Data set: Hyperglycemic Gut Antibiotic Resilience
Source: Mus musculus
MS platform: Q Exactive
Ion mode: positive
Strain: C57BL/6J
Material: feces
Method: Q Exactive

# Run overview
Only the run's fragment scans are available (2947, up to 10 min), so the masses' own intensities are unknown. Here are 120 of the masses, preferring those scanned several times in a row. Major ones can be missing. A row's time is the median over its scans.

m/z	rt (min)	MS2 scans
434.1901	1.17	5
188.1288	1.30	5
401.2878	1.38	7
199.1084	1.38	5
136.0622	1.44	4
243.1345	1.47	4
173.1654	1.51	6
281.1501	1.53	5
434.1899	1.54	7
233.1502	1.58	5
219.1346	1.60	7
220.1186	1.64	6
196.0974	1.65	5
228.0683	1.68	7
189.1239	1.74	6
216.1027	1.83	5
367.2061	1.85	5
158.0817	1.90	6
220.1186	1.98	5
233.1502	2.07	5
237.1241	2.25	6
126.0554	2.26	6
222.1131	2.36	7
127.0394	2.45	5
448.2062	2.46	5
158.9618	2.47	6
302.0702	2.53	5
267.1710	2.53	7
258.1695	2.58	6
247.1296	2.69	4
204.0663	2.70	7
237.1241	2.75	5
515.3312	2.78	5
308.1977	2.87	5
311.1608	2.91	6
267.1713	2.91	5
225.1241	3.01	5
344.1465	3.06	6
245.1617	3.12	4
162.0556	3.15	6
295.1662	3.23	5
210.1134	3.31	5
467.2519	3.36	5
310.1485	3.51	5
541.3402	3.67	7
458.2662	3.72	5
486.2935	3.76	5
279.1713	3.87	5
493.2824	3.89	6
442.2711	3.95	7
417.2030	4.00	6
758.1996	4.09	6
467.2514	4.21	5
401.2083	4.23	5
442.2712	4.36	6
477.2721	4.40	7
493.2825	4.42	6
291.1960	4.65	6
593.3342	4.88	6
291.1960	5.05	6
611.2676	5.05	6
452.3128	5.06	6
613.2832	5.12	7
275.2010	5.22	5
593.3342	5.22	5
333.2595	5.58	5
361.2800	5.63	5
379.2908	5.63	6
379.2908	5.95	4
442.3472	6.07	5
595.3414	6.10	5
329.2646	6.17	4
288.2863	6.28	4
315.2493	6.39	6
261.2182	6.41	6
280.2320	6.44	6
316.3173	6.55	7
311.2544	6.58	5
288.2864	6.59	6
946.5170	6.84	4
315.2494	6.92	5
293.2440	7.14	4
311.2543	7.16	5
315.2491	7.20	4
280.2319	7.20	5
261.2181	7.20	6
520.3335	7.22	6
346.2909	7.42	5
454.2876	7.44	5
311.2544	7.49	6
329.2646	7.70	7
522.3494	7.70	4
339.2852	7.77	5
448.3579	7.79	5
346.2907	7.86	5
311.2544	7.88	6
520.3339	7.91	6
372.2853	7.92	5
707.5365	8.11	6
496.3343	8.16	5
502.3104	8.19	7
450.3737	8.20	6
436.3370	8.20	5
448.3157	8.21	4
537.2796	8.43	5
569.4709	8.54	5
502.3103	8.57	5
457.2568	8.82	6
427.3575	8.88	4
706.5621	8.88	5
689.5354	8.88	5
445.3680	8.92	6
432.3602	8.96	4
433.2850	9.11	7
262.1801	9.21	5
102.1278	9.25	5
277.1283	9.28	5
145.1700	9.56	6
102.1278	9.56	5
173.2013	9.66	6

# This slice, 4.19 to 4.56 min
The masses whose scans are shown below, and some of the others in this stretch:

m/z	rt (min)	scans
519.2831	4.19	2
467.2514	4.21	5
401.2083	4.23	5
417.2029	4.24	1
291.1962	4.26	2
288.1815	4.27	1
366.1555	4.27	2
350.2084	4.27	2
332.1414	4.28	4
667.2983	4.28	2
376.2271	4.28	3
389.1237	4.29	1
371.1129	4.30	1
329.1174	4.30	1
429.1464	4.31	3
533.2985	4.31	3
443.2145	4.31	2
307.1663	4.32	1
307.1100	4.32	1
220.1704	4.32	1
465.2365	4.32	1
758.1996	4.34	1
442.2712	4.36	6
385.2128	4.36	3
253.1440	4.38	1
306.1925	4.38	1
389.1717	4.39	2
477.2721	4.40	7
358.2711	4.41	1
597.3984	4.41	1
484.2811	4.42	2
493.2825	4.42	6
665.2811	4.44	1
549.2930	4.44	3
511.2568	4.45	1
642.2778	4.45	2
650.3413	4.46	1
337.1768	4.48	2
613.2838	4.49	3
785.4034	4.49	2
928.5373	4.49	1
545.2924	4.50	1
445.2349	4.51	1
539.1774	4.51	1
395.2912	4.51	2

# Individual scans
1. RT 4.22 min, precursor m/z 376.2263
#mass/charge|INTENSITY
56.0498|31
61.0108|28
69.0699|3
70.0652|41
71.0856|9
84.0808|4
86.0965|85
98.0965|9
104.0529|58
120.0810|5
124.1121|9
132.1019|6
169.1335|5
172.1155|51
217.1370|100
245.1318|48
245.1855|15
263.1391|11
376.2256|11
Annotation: Ion C17H34N3O4S+, likely [M+H]+ of C17H33N3O4S; structure open. This scan alone may not settle the call. Confidence 0.81.
Peak assignments: 56.0498 C3H6N+; 61.0108 C2H5S+; 70.0652 C4H8N+; 71.0856 C5H11+; 86.0965 C5H12N+; 98.0965 C6H12N+; 104.0529 C4H10NS+; 120.0810 C8H10N+; 124.1121 C8H14N+; 132.1019 C6H14NO2+; 169.1335 C9H17N2O+; 172.1155 C9H18NS+; 217.1370 C10H21N2OS+ (C7H13NO3 lost); 245.1318 C11H21N2O2S+ (C6H13NO2 lost); 245.1855 C12H25N2O3+ (C5H9NOS lost); 376.2256 C17H34N3O4S+ precursor

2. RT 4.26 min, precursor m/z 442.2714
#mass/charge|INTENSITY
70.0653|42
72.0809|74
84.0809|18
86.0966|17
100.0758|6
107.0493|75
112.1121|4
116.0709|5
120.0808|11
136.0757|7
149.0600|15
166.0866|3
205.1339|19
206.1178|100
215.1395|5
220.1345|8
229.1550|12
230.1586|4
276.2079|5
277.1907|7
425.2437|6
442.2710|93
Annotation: Ion C25H36N3O4+, likely [M+H]+ of C25H35N3O4; structure open. Confidence 0.95. Class: Phenols.
Peak assignments: 70.0653 C4H8N+; 72.0809 C4H10N+; 84.0809 C5H10N+; 86.0966 C5H12N+; 100.0758 C5H10NO+; 107.0493 C7H7O+; 112.1121 C7H14N+; 116.0709 C5H10NO2+; 120.0808 C8H10N+; 136.0757 C8H10NO+; 149.0600 C9H9O2+; 205.1339 C12H17N2O+; 206.1178 C12H16NO2+; 215.1395 C10H19N2O3+; 220.1345 C13H18NO2+; 229.1550 C11H21N2O3+; 276.2079 C16H26N3O+ (C9H10O3 lost); 277.1907 C16H25N2O2+ (C9H11NO2 lost); 425.2437 C25H33N2O4+ (NH3 lost); 442.2710 C25H36N3O4+ precursor
Structure candidates for C25H35N3O4 [M+H]+, most likely first: NCCCCN(CCCNC(=O)CCc1ccc(O)cc1)C(=O)CCc1ccc(O)cc1 (in silico): 0.17; O=C(CCc1ccc(O)cc1)NCCCCNCCCNC(=O)CCc1ccc(O)cc1 (in silico): 0.03; not listed: 0.80

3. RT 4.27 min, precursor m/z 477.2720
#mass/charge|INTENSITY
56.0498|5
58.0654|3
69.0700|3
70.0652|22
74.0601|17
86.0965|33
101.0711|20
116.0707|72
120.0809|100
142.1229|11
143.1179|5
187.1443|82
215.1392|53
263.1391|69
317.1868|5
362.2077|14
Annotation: Ion C24H37N4O6+, likely [M+H]+ of C24H36N4O6; structure open. Confidence 1.00. Class: Polypeptides.
Peak assignments: 56.0498 C3H6N+; 70.0652 C4H8N+; 74.0601 C3H8NO+; 86.0965 C5H12N+; 101.0711 C4H9N2O+; 116.0707 C5H10NO2+; 120.0809 C8H10N+; 142.1229 C8H16NO+; 143.1179 C7H15N2O+; 187.1443 C9H19N2O2+; 215.1392 C10H19N2O3+; 263.1391 C14H19N2O3+; 317.1868 C18H25N2O3+ (C6H12N2O3 lost); 362.2077 C19H28N3O4+ (C5H9NO2 lost)
Structure candidates for C24H36N4O6 [M+H]+, most likely first: CCC(C)C(NC(=O)C(N)C(C)O)C(=O)NC(Cc1ccccc1)C(=O)N1CCCC1C(=O)O (in silico): 0.19; CC(C)CC(NC(=O)C(N)C(C)O)C(=O)NC(Cc1ccccc1)C(=O)N1CCCC1C(=O)O (in silico): 0.03; not listed: 0.78

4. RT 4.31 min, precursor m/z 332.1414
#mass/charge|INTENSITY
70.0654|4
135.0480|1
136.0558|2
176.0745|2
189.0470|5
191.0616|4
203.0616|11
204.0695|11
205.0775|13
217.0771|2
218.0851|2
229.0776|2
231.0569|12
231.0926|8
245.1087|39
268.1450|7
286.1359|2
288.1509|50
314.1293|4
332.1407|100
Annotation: Ion C17H19FN3O3+, likely [M+H]+ of C17H18FN3O3; structure open. Confidence 0.97. Class: Quinolines and derivatives.
Peak assignments: 70.0654 C4H8N+; 189.0470 C10H6FN2O+ (C7H13NO2 lost); 191.0616 C10H8FN2O+ (C7H11NO2 lost); 203.0616 C11H8FN2O+ (C6H11NO2 lost); 204.0695 C11H9FN2O+•; 205.0775 C11H10FN2O+ (C6H9NO2 lost); 231.0569 C12H8FN2O2+ (C5H11NO lost); 288.1509 C16H19FN3O+ (CO2 lost); 314.1293 C17H17FN3O2+ (H2O lost); 332.1407 C17H19FN3O3+ precursor

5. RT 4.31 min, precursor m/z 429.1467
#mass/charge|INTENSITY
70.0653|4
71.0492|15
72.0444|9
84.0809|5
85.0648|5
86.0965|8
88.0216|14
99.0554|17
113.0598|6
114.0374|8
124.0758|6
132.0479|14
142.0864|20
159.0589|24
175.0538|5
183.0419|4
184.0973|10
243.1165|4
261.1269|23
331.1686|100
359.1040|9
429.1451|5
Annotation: Ion C15H30N2O8PS+, likely [M+H]+ of C15H29N2O8PS; structure open. Confidence 0.97. Class: Carboxylic acids and derivatives.
Peak assignments: 71.0492 C4H7O+; 72.0444 C3H6NO+; 84.0809 C5H10N+; 85.0648 C5H9O+; 86.0965 C5H12N+; 88.0216 C3H6NS+; 99.0554 C4H7N2O+; 113.0598 C6H9O2+; 114.0374 C5H8NS+; 124.0758 C7H10NO+; 132.0479 C5H10NOS+; 142.0864 C7H12NO2+; 159.0589 C6H11N2OS+; 183.0419 C5H12O5P+; 184.0973 C9H14NO3+; 243.1165 C11H19N2O2S+ (C4H11O6P lost); 261.1269 C11H21N2O3S+ (C4H9O5P lost); 331.1686 C15H27N2O4S+ (H3PO4 lost); 359.1040 C11H24N2O7PS+ (C4H6O lost); 429.1451 C15H30N2O8PS+ precursor
Structure candidates for C15H29N2O8PS [M+H]+, most likely first: butanoyl-4'-phosphopantetheine, CCCC(=O)SCCNC(=O)CCNC(=O)C(O)C(C)(C)COP(=O)(O)O: 0.48; not listed: 0.52

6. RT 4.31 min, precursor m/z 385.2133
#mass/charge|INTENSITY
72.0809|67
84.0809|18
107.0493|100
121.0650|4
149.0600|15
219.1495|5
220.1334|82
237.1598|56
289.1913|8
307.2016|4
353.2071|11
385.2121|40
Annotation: Composition C22H29N2O4+; not identified further. Confidence 0.92.
Peak assignments: 72.0809 C4H10N+; 84.0809 C5H10N+; 107.0493 C7H7O+; 121.0650 C8H9O+; 149.0600 C9H9O2+; 219.1495 C13H19N2O+ (C9H10O3 lost); 220.1334 C13H18NO2+ (C9H11NO2 lost); 237.1598 C13H21N2O2+ (C9H8O2 lost); 289.1913 C17H25N2O2+ (C5H4O2 lost); 385.2121 C22H29N2O4+ precursor

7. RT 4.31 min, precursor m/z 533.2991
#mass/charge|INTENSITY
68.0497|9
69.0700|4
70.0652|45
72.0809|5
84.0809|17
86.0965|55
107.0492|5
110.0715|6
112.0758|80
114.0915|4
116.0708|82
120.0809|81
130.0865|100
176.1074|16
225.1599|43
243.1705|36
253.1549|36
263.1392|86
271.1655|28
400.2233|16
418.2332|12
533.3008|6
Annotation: Ion C27H41N4O7+, likely [M+H]+ of C27H40N4O7; structure open. Confidence 0.96.
Peak assignments: 68.0497 C4H6N+; 69.0700 C5H9+; 70.0652 C4H8N+; 72.0809 C4H10N+; 84.0809 C5H10N+; 86.0965 C5H12N+; 107.0492 C7H7O+; 110.0715 C5H8N3+; 112.0758 C6H10NO+; 114.0915 C6H12NO+; 116.0708 C5H10NO2+; 120.0809 C8H10N+; 130.0865 C6H12NO2+; 176.1074 C11H14NO+; 225.1599 C12H21N2O2+; 243.1705 C12H23N2O3+; 253.1549 C13H21N2O3+; 263.1392 C14H19N2O3+; 271.1655 C13H23N2O4+; 400.2233 C22H30N3O4+ (C5H11NO3 lost); 418.2332 C22H32N3O5+ (C5H9NO2 lost); 533.3008 C27H41N4O7+ precursor

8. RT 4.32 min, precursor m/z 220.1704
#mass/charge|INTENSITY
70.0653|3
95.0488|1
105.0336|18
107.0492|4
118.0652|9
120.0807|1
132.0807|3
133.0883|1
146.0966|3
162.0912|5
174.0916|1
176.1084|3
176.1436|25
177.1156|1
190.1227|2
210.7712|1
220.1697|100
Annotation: Ion C14H22NO+, likely [M+H]+ of C14H21NO; structure open. Confidence 0.86.
Peak assignments: 70.0653 C4H8N+ (C10H14O lost); 105.0336 C7H5O+ (C7H17N lost); 107.0492 C7H7O+ (C7H15N lost); 118.0652 C8H8N+ (C6H14O lost); 132.0807 C9H10N+ (C5H12O lost); 146.0966 C10H12N+ (C4H10O lost); 162.0912 C10H12NO+ (C4H10 lost); 176.1436 C12H18N+ (C2H4O lost); 190.1227 C12H16NO+ (C2H6 lost); 220.1697 C14H22NO+ precursor

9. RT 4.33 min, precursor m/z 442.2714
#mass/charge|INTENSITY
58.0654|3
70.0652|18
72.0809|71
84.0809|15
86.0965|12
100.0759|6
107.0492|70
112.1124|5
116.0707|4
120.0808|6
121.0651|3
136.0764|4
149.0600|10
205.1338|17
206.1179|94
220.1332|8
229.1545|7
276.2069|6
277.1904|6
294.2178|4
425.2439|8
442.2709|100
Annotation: Ion C25H36N3O4+, likely [M+H]+ of C25H35N3O4; structure open. Confidence 0.97. Class: Phenols.
Peak assignments: 70.0652 C4H8N+; 72.0809 C4H10N+; 84.0809 C5H10N+; 86.0965 C5H12N+; 100.0759 C5H10NO+; 107.0492 C7H7O+; 112.1124 C7H14N+; 116.0707 C5H10NO2+; 120.0808 C8H10N+; 149.0600 C9H9O2+; 205.1338 C12H17N2O+; 206.1179 C12H16NO2+; 220.1332 C13H18NO2+; 229.1545 C11H21N2O3+; 276.2069 C16H26N3O+ (C9H10O3 lost); 277.1904 C16H25N2O2+ (C9H11NO2 lost); 294.2178 C16H28N3O2+ (C9H8O2 lost); 425.2439 C25H33N2O4+ (NH3 lost); 442.2709 C25H36N3O4+ precursor
Structure candidates for C25H35N3O4 [M+H]+, most likely first: NCCCCN(CCCNC(=O)CCc1ccc(O)cc1)C(=O)CCc1ccc(O)cc1 (in silico): 0.17; O=C(CCc1ccc(O)cc1)NCCCCNCCCNC(=O)CCc1ccc(O)cc1 (in silico): 0.03; not listed: 0.80

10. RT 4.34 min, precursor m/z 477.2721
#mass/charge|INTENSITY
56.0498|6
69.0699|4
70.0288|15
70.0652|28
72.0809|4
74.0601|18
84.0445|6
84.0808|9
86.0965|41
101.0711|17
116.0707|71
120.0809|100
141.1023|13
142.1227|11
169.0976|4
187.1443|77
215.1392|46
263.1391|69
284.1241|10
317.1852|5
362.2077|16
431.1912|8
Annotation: Ion C24H37N4O6+, likely [M+H]+ of C24H36N4O6; structure open. Confidence 0.99. Class: Polypeptides.
Peak assignments: 56.0498 C3H6N+; 69.0699 C5H9+; 70.0288 C3H4NO+; 70.0652 C4H8N+; 72.0809 C4H10N+; 74.0601 C3H8NO+; 84.0445 C4H6NO+; 84.0808 C5H10N+; 86.0965 C5H12N+; 101.0711 C4H9N2O+; 116.0707 C5H10NO2+; 120.0809 C8H10N+; 141.1023 C7H13N2O+; 142.1227 C8H16NO+; 169.0976 C8H13N2O2+; 187.1443 C9H19N2O2+; 215.1392 C10H19N2O3+; 263.1391 C14H19N2O3+; 284.1241 C12H18N3O5+ (C12H19NO lost); 317.1852 C18H25N2O3+ (C6H12N2O3 lost); 362.2077 C19H28N3O4+ (C5H9NO2 lost)
Structure candidates for C24H36N4O6 [M+H]+, most likely first: CCC(C)C(NC(=O)C(N)C(C)O)C(=O)NC(Cc1ccccc1)C(=O)N1CCCC1C(=O)O (in silico): 0.19; CC(C)CC(NC(=O)C(N)C(C)O)C(=O)NC(Cc1ccccc1)C(=O)N1CCCC1C(=O)O (in silico): 0.03; not listed: 0.78

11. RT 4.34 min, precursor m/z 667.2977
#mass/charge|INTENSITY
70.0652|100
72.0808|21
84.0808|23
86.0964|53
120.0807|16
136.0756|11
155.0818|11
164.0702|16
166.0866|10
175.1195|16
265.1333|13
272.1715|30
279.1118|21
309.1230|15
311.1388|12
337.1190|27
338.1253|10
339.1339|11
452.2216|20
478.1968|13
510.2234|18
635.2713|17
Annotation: Best ion formula, uncertain: C34H43N4O10+. Confidence 0.69.
Peak assignments: 70.0652 C4H8N+; 72.0808 C4H10N+; 84.0808 C5H10N+; 86.0964 C5H12N+; 120.0807 C8H10N+; 136.0756 C8H10NO+; 155.0818 C7H11N2O2+; 164.0702 C9H10NO2+; 166.0866 C9H12NO2+; 175.1195 C6H15N4O2+; 265.1333 C17H17N2O+; 279.1118 C17H15N2O2+; 309.1230 C18H17N2O3+; 311.1388 C18H19N2O3+; 337.1190 C19H17N2O4+; 339.1339 C19H19N2O4+; 452.2216 C30H30NO3+; 478.1968 C26H28N3O6+ (C8H15NO4 lost); 510.2234 C27H32N3O7+ (C7H11NO3 lost); 635.2713 C33H39N4O9+ (CH4O lost)

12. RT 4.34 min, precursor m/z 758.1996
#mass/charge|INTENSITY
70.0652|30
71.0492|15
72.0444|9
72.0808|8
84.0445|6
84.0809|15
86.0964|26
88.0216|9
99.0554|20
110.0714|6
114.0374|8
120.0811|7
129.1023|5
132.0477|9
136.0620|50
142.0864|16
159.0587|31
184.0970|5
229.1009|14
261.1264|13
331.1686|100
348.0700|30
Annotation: Composition C25H42N7O14P2S+; not identified further. Confidence 0.95. Class: Fatty Acyls.
Peak assignments: 70.0652 C4H8N+; 71.0492 C4H7O+; 72.0444 C3H6NO+; 72.0808 C4H10N+; 84.0445 C4H6NO+; 84.0809 C5H10N+; 86.0964 C5H12N+; 88.0216 C3H6NS+; 99.0554 C4H7N2O+; 110.0714 C5H8N3+; 114.0374 C5H8NS+; 120.0811 C8H10N+; 129.1023 C6H13N2O+; 132.0477 C5H10NOS+; 136.0620 C5H6N5+; 142.0864 C7H12NO2+; 159.0587 C6H11N2OS+

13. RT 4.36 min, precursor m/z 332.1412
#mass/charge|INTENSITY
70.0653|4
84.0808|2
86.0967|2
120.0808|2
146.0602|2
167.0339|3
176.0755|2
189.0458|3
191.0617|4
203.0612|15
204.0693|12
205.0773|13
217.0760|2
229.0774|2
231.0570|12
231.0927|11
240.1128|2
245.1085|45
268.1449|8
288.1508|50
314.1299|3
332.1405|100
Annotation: Ion C17H19FN3O3+, likely [M+H]+ of C17H18FN3O3; structure open. Confidence 0.97.
Peak assignments: 70.0653 C4H8N+; 84.0808 C5H10N+; 120.0808 C8H10N+; 146.0602 C9H8NO+ (C8H11FN2O2 lost); 189.0458 C10H6FN2O+ (C7H13NO2 lost); 191.0617 C10H8FN2O+ (C7H11NO2 lost); 205.0773 C11H10FN2O+ (C6H9NO2 lost); 217.0760 C15H9N2+; 231.0570 C12H8FN2O2+ (C5H11NO lost); 288.1508 C16H19FN3O+ (CO2 lost); 314.1299 C17H17FN3O2+ (H2O lost); 332.1405 C17H19FN3O3+ precursor

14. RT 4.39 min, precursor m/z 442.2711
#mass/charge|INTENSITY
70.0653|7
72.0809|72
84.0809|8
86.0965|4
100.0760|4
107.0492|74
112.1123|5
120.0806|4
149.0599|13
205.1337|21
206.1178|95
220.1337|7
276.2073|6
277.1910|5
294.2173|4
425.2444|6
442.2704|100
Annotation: Ion C25H36N3O4+, likely [M+H]+ of C25H35N3O4; structure open. Confidence 0.98. Class: Phenols.
Peak assignments: 70.0653 C4H8N+; 72.0809 C4H10N+; 84.0809 C5H10N+; 86.0965 C5H12N+; 100.0760 C5H10NO+; 107.0492 C7H7O+; 112.1123 C7H14N+; 149.0599 C9H9O2+; 205.1337 C12H17N2O+; 206.1178 C12H16NO2+; 220.1337 C13H18NO2+; 276.2073 C16H26N3O+ (C9H10O3 lost); 277.1910 C16H25N2O2+ (C9H11NO2 lost); 294.2173 C16H28N3O2+ (C9H8O2 lost); 425.2444 C25H33N2O4+ (NH3 lost); 442.2704 C25H36N3O4+ precursor
Structure candidates for C25H35N3O4 [M+H]+, most likely first: NCCCCN(CCCNC(=O)CCc1ccc(O)cc1)C(=O)CCc1ccc(O)cc1 (in silico): 0.17; O=C(CCc1ccc(O)cc1)NCCCCNCCCNC(=O)CCc1ccc(O)cc1 (in silico): 0.03; not listed: 0.80

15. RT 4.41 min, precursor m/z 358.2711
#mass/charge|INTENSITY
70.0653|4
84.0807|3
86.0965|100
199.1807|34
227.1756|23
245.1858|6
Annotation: Ion C18H36N3O4+, likely [M+H]+ of C18H35N3O4; structure open. Confidence 0.98.
Peak assignments: 86.0965 C5H12N+; 199.1807 C11H23N2O+ (C7H13NO3 lost); 227.1756 C12H23N2O2+ (C6H13NO2 lost); 245.1858 C12H25N2O3+ (C6H11NO lost)
Structure candidates for C18H35N3O4 [M+H]+, most likely first: Leu-leu-leu, CC(C)CC(N)C(=O)NC(CC(C)C)C(=O)NC(CC(C)C)C(=O)O: 0.15; Ile-Ile-Ile, CCC(C)C(N)C(=O)NC(C(=O)NC(C(=O)O)C(C)CC)C(C)CC: 0.04; not listed: 0.81

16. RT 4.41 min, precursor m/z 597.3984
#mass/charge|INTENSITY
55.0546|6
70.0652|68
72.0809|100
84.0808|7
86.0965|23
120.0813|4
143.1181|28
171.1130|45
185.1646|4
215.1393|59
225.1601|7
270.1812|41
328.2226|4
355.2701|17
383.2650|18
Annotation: Best ion formula, uncertain: C29H53N6O7+. Confidence 0.57.
Peak assignments: 55.0546 C4H7+; 70.0652 C4H8N+; 72.0809 C4H10N+; 84.0808 C5H10N+; 86.0965 C5H12N+; 120.0813 C8H10N+; 143.1181 C7H15N2O+; 171.1130 C8H15N2O2+; 185.1646 C10H21N2O+; 215.1393 C10H19N2O3+; 225.1601 C12H21N2O2+; 270.1812 C13H24N3O3+; 355.2701 C18H35N4O3+; 383.2650 C19H35N4O4+

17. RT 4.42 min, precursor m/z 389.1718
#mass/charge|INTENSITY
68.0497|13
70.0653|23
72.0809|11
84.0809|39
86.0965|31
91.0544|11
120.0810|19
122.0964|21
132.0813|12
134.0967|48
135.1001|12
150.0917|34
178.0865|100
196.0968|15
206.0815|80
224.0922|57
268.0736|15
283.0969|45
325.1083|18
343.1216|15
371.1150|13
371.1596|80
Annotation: Composition C20H25N2O6+; not identified further. Confidence 0.91.
Peak assignments: 68.0497 C4H6N+; 70.0653 C4H8N+; 72.0809 C4H10N+; 84.0809 C5H10N+; 86.0965 C5H12N+; 91.0544 C7H7+; 120.0810 C8H10N+; 122.0964 C8H12N+; 132.0813 C9H10N+; 134.0967 C9H12N+; 150.0917 C9H12NO+; 178.0865 C10H12NO2+; 196.0968 C10H14NO3+ (C10H11NO3 lost); 206.0815 C11H12NO3+ (C9H13NO3 lost); 224.0922 C11H14NO4+ (C9H11NO2 lost); 268.0736 C16H12O4+•; 283.0969 C17H15O4+ (C3H10N2O2 lost); 325.1083 C19H17O5+; 371.1596 C20H23N2O5+ (H2O lost)

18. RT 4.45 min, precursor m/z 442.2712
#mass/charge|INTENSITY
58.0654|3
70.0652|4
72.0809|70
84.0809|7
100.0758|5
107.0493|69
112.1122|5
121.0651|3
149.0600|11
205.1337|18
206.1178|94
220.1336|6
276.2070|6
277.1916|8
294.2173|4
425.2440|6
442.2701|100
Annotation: Ion C25H36N3O4+, likely [M+H]+ of C25H35N3O4; structure open. Confidence 0.98. Class: Phenols.
Peak assignments: 70.0652 C4H8N+; 72.0809 C4H10N+; 84.0809 C5H10N+; 100.0758 C5H10NO+; 107.0493 C7H7O+; 112.1122 C7H14N+; 149.0600 C9H9O2+; 205.1337 C12H17N2O+; 206.1178 C12H16NO2+; 220.1336 C13H18NO2+; 276.2070 C16H26N3O+ (C9H10O3 lost); 277.1916 C16H25N2O2+ (C9H11NO2 lost); 425.2440 C25H33N2O4+ (NH3 lost); 442.2701 C25H36N3O4+ precursor
Structure candidates for C25H35N3O4 [M+H]+, most likely first: NCCCCN(CCCNC(=O)CCc1ccc(O)cc1)C(=O)CCc1ccc(O)cc1 (in silico): 0.17; O=C(CCc1ccc(O)cc1)NCCCCNCCCNC(=O)CCc1ccc(O)cc1 (in silico): 0.03; not listed: 0.80

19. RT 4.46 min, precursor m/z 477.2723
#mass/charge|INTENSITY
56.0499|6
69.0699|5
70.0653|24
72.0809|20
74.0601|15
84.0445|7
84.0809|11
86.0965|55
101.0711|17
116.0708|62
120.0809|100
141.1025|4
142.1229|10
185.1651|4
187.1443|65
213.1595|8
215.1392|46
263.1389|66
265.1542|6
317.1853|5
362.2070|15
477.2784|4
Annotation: Ion C24H37N4O6+, likely [M+H]+ of C24H36N4O6; structure open. Confidence 0.99. Class: Polypeptides.
Peak assignments: 56.0499 C3H6N+; 69.0699 C5H9+; 70.0653 C4H8N+; 72.0809 C4H10N+; 74.0601 C3H8NO+; 84.0445 C4H6NO+; 84.0809 C5H10N+; 86.0965 C5H12N+; 101.0711 C4H9N2O+; 116.0708 C5H10NO2+; 120.0809 C8H10N+; 142.1229 C8H16NO+; 185.1651 C10H21N2O+; 187.1443 C9H19N2O2+; 213.1595 C11H21N2O2+; 215.1392 C10H19N2O3+; 263.1389 C14H19N2O3+; 265.1542 C14H21N2O3+; 317.1853 C18H25N2O3+ (C6H12N2O3 lost); 362.2070 C19H28N3O4+ (C5H9NO2 lost)
Structure candidates for C24H36N4O6 [M+H]+, most likely first: CCC(C)C(NC(=O)C(N)C(C)O)C(=O)NC(Cc1ccccc1)C(=O)N1CCCC1C(=O)O (in silico): 0.19; CC(C)CC(NC(=O)C(N)C(C)O)C(=O)NC(Cc1ccccc1)C(=O)N1CCCC1C(=O)O (in silico): 0.03; not listed: 0.78

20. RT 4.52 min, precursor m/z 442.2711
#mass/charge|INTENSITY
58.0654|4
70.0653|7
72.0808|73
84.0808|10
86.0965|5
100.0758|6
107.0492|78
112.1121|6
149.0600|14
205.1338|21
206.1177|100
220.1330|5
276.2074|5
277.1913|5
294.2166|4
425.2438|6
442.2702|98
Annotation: Ion C25H36N3O4+, likely [M+H]+ of C25H35N3O4; structure open. Confidence 0.98. Class: Phenols.
Peak assignments: 70.0653 C4H8N+; 72.0808 C4H10N+; 84.0808 C5H10N+; 86.0965 C5H12N+; 100.0758 C5H10NO+; 107.0492 C7H7O+; 112.1121 C7H14N+; 149.0600 C9H9O2+; 205.1338 C12H17N2O+; 206.1177 C12H16NO2+; 220.1330 C13H18NO2+; 276.2074 C16H26N3O+ (C9H10O3 lost); 277.1913 C16H25N2O2+ (C9H11NO2 lost); 294.2166 C16H28N3O2+ (C9H8O2 lost); 425.2438 C25H33N2O4+ (NH3 lost); 442.2702 C25H36N3O4+ precursor
Structure candidates for C25H35N3O4 [M+H]+, most likely first: NCCCCN(CCCNC(=O)CCc1ccc(O)cc1)C(=O)CCc1ccc(O)cc1 (in silico): 0.17; O=C(CCc1ccc(O)cc1)NCCCCNCCCNC(=O)CCc1ccc(O)cc1 (in silico): 0.03; not listed: 0.80

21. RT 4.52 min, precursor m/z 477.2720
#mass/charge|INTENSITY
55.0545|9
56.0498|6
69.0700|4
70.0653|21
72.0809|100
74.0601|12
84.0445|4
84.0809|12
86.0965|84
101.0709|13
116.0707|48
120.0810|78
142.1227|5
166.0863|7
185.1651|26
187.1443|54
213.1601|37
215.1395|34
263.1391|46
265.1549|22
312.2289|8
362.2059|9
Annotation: Ion C24H37N4O6+, likely [M+H]+ of C24H36N4O6; structure open. Confidence 0.95. Class: Polypeptides.
Peak assignments: 55.0545 C4H7+; 56.0498 C3H6N+; 70.0653 C4H8N+; 72.0809 C4H10N+; 74.0601 C3H8NO+; 84.0809 C5H10N+; 86.0965 C5H12N+; 101.0709 C4H9N2O+; 116.0707 C5H10NO2+; 120.0810 C8H10N+; 142.1227 C8H16NO+; 166.0863 C9H12NO2+; 185.1651 C10H21N2O+; 187.1443 C9H19N2O2+; 213.1601 C11H21N2O2+; 215.1395 C10H19N2O3+; 263.1391 C14H19N2O3+; 265.1549 C14H21N2O3+; 312.2289 C16H30N3O3+ (C8H7NO3 lost)
Structure candidates for C24H36N4O6 [M+H]+, most likely first: CCC(C)C(NC(=O)C(N)C(C)O)C(=O)NC(Cc1ccccc1)C(=O)N1CCCC1C(=O)O (in silico): 0.19; CC(C)CC(NC(=O)C(N)C(C)O)C(=O)NC(Cc1ccccc1)C(=O)N1CCCC1C(=O)O (in silico): 0.03; not listed: 0.78

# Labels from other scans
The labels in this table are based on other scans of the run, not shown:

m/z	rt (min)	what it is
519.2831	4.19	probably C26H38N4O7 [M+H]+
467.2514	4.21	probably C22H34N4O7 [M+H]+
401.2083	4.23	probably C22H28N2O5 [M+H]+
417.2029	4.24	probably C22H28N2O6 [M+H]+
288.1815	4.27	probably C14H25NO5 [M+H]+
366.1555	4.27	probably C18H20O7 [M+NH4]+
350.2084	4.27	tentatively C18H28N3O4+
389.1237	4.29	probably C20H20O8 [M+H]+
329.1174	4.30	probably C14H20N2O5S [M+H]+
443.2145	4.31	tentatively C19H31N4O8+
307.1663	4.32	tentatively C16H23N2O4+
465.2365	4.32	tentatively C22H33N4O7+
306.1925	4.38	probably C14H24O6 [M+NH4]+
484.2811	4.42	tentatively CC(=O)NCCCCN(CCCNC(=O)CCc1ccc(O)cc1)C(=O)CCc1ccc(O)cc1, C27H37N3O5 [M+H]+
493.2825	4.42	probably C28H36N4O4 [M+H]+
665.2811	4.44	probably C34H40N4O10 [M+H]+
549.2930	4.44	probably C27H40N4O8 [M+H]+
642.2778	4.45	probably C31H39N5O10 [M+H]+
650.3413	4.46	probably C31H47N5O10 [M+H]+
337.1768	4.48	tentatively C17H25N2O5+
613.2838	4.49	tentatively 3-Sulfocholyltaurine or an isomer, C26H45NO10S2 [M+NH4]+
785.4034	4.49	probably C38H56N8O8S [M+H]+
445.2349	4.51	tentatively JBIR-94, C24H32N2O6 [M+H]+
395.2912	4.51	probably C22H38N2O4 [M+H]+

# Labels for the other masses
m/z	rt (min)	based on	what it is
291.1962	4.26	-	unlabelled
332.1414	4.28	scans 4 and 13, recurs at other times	probably C17H18FN3O3 [M+H]+ (perhaps background, or a peak's tail)
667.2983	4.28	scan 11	tentatively C34H43N4O10+
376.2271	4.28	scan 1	probably C17H33N3O4S [M+H]+
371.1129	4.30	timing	probably [M+H-H2O]+ of the molecule that gives 389.1237 (C20H20O8)
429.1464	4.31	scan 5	probably C15H29N2O8PS [M+H]+
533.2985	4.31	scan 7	probably C27H40N4O7 [M+H]+
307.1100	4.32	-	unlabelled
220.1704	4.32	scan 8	probably C14H21NO [M+H]+
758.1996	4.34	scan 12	C25H42N7O14P2S+
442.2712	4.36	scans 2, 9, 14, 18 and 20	probably C25H35N3O4 [M+H]+
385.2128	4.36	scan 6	C22H29N2O4+
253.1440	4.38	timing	probably [M+H-2H2O]+ of the molecule that gives 306.1925 (C14H24O6)
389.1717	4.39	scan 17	C20H25N2O6+
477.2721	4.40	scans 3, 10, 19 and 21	probably C24H36N4O6 [M+H]+
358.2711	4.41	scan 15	probably C18H35N3O4 [M+H]+
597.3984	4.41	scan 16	tentatively C29H53N6O7+
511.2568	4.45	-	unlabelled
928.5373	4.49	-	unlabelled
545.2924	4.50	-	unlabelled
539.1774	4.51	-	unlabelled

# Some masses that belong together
- At 4.29 min, 2 masses probably come from one molecule, C20H20O8: 389.1237 [M+H]+ and 371.1129 [M+H-H2O]+.
- At 4.38 min, 2 masses probably come from one molecule, C14H24O6: 306.1925 [M+NH4]+ and 253.1440 [M+H-2H2O]+.